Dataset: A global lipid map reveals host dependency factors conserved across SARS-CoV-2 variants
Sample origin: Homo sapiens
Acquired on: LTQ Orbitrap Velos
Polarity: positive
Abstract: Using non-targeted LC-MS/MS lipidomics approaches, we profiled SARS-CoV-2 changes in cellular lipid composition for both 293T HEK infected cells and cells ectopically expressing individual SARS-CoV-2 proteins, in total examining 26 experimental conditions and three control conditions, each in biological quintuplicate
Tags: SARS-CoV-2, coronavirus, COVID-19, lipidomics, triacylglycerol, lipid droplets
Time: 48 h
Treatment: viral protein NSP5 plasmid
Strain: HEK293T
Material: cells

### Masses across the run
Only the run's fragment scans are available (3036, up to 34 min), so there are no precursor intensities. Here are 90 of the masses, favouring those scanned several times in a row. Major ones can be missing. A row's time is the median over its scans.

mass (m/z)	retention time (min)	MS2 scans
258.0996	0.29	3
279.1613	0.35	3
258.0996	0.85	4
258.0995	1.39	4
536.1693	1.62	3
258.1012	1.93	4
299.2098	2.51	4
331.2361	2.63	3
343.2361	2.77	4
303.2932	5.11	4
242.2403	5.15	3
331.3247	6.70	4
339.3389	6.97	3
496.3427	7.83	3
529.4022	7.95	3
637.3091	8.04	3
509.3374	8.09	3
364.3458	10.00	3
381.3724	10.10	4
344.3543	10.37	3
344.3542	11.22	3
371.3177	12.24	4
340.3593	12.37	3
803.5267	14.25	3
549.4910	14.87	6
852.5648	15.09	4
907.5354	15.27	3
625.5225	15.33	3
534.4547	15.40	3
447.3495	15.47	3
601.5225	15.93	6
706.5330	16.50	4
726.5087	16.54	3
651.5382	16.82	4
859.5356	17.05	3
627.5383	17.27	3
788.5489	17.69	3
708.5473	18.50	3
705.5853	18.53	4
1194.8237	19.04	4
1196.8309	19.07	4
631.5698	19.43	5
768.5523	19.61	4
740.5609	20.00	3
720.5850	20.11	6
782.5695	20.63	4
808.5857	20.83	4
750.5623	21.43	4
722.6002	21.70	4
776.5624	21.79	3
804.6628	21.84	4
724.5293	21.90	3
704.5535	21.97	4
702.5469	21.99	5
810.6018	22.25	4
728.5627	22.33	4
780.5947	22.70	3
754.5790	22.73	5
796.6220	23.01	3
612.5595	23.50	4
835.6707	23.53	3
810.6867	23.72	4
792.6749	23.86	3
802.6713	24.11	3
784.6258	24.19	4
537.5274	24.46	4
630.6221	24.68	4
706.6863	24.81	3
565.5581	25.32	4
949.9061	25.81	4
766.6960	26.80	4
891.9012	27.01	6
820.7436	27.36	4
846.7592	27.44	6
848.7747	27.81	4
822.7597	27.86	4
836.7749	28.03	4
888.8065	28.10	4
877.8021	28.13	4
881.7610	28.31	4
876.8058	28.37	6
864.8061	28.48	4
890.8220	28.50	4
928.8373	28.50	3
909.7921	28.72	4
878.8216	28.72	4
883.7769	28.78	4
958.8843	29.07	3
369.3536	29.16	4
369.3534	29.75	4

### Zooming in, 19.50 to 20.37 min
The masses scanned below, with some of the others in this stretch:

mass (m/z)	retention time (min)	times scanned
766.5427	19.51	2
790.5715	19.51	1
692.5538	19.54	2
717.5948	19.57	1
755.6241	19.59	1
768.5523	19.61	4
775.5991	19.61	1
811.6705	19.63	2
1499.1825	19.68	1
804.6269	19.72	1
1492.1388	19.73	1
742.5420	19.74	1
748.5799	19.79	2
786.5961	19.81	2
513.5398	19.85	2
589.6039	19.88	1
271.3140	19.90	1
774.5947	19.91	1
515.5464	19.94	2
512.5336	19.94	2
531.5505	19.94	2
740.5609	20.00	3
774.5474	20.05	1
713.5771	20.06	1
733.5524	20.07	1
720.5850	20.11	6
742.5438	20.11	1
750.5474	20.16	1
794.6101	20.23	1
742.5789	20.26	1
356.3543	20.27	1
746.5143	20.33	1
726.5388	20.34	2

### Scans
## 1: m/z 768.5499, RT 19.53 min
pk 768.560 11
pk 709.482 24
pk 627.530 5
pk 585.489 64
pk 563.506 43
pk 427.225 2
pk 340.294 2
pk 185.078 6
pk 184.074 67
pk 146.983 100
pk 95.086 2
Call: Ion formula probably C43H77NO8P+. What was isolated is the M+2 isotope of that ion.

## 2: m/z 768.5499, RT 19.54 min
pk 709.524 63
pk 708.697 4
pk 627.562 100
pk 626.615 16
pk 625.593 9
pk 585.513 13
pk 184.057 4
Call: Likely the lipid PE 38:5 (C43H76NO8P, [M+H]+). What was isolated is the M+2 isotope of that ion. (p = 0.80)

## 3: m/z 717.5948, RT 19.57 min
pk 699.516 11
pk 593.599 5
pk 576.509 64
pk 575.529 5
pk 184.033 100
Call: Ion formula probably C40H82N2O6P+. A better scan would help confirm this. Much of the strong signal is not assigned to this ion.

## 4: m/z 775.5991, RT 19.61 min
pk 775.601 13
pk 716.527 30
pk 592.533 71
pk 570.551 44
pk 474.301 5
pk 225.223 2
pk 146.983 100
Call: Composition C42H84N2O8P+; not identified further. (p = 0.90). Likely class: Glycerophospholipids. A better scan would help confirm this.
Peak formulas, by exact mass:
m/z 474.301 C24H45NO6P+
m/z 570.551 C38H70N2O+•
m/z 592.533 C37H70NO4+
m/z 716.527 C39H75NO8P+ loss of C3H9N
m/z 775.601 C42H84N2O8P+ precursor

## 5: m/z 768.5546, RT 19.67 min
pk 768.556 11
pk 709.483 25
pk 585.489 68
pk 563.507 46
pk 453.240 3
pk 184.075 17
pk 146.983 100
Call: Likely formula C41H80NO8P ([M+Na]+, ion C41H80NNaO8P+). (p = 0.74). Likely class: Glycerophospholipids.
Peak formulas, by exact mass:
m/z 146.983 C2H5NaO4P+
m/z 563.507 C36H67O4+
m/z 709.483 C38H71NaO8P+ loss of C3H9N
m/z 768.556 C41H80NNaO8P+ precursor

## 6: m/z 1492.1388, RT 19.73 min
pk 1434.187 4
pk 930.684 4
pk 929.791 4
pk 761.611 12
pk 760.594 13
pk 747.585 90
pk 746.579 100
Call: Ion formula probably C82H161N2O16P2+. This ion alone may not settle the call. Much of the strong signal is not assigned to this ion.

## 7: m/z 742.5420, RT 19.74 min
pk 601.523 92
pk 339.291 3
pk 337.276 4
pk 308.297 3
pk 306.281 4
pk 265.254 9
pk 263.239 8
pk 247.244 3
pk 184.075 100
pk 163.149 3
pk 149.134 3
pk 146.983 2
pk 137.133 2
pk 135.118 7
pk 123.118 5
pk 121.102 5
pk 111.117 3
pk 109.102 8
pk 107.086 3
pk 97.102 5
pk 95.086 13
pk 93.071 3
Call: Composition C41H77NO8P+; not identified further. (p = 1.00). Likely class: Glycerophospholipids.
Peak formulas, by exact mass:
m/z 95.086 C7H11+
m/z 97.102 C7H13+
m/z 109.102 C8H13+
m/z 121.102 C9H13+
m/z 123.118 C9H15+
m/z 135.118 C10H15+
m/z 184.075 C5H15NO4P+
m/z 263.239 C18H31O+
m/z 265.254 C18H33O+
m/z 601.523 C39H69O4+

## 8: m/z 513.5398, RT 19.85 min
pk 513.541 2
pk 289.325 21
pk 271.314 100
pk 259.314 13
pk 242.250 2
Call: Reads as inorganic or metal-containing ion. A better scan would help confirm this. (p = 0.78)

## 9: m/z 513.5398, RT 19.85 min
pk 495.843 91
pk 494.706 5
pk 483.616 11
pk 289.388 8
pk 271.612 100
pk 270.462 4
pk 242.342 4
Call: Reads as inorganic or metal-containing ion. A better scan would help confirm this. (p = 0.78)

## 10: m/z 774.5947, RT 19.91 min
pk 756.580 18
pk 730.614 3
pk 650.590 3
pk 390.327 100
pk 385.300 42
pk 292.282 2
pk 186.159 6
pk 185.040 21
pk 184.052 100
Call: Ion formula probably C46H80NO8+. A better scan would help confirm this.

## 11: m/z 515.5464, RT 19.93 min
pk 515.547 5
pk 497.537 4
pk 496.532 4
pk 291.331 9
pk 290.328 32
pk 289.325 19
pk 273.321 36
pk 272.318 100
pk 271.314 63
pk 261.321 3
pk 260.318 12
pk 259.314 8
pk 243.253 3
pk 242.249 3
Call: Reads as inorganic or metal-containing ion. A better scan would help confirm this. (p = 0.78)

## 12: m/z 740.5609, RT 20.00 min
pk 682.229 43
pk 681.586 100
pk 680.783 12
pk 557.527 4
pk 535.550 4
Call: Ion formula probably C40H80NNaO7P+. A better scan would help confirm this.

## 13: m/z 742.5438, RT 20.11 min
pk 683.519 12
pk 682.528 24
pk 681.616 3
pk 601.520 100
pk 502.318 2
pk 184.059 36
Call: Level 3: PE 36:3 | C41H76NO8P | [M+H]+. Sum composition; the individual chains are not resolved.

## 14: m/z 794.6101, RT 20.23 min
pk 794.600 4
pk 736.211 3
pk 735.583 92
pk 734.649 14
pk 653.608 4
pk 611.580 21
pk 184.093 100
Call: Ion formula probably C46H85NO7P+. A better scan would help confirm this.

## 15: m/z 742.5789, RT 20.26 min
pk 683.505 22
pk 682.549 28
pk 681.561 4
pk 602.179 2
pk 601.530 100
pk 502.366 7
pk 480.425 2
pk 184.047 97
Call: Ion formula probably C42H81NO7P+. A better scan would help confirm this.

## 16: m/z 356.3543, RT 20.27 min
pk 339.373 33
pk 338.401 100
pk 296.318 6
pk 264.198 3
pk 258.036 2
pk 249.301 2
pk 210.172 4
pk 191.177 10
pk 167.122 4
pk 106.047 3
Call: Ion formula probably C22H46NO2+. Much of the strong signal is not assigned to this ion.

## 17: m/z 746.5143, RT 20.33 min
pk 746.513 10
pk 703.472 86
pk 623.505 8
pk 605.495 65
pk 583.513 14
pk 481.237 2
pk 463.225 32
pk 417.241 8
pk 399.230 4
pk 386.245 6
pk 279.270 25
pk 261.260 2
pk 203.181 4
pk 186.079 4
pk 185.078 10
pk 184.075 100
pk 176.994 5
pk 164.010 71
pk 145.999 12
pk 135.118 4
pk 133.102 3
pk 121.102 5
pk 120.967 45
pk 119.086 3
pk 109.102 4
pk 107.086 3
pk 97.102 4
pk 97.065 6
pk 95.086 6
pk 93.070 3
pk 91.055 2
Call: Ion formula probably C41H74NNaO7P+. (p = 0.71). Likely class: Glycerophospholipids. A better scan would help confirm this.
Peak formulas, by exact mass:
m/z 95.086 C7H11+
m/z 97.065 C6H9O+
m/z 121.102 C9H13+
m/z 135.118 C10H15+
m/z 145.999 C2H6NNaO3P+
m/z 164.010 C2H8NNaO4P+
m/z 176.994 C3H7NaO5P+
m/z 203.181 C15H23+
m/z 279.270 C19H35O+
m/z 386.245 C18H38NNaO4P+
m/z 417.241 C19H39NaO6P+
m/z 463.225 C23H37NaO6P+
m/z 583.513 C39H67O3+
m/z 703.472 C39H69NaO7P+ loss of C2H5N
m/z 746.513 C41H74NNaO7P+ precursor

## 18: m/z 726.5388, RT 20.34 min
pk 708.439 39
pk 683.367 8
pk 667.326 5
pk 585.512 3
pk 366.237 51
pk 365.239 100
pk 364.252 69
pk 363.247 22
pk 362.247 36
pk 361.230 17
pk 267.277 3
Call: Ion formula probably C41H75NO7P+. What was isolated is the M+2 isotope of that ion.

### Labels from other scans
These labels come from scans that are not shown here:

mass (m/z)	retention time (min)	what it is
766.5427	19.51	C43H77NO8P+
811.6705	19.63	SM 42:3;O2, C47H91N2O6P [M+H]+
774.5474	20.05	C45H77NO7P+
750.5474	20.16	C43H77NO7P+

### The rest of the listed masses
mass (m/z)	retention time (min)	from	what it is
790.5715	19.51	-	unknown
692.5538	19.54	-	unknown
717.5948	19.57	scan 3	tentatively C40H82N2O6P+ (the spectrum may be mixed)
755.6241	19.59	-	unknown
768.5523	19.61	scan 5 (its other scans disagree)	probably C41H80NO8P [M+Na]+
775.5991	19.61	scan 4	probably C42H84N2O8P+
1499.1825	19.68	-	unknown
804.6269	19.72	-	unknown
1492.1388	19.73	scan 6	tentatively C82H161N2O16P2+ (the spectrum may be mixed)
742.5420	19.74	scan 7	C41H77NO8P+
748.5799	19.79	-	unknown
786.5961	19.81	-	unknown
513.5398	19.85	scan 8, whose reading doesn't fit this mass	unknown
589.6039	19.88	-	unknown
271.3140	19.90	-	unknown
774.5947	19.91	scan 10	tentatively C46H80NO8+
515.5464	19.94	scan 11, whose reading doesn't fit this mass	unknown
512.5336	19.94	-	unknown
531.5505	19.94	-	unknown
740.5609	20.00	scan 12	tentatively C40H80NNaO7P+
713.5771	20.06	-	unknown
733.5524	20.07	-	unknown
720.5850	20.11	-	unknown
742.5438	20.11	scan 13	PE 36:3, C41H76NO8P [M+H]+
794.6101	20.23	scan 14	tentatively C46H85NO7P+
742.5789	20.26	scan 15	tentatively C42H81NO7P+
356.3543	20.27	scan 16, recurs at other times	tentatively C22H46NO2+ (the spectrum may be mixed) (perhaps background, or a peak's tail)
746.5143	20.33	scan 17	tentatively C41H74NNaO7P+
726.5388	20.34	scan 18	perhaps an isotope peak of C41H75NO7P+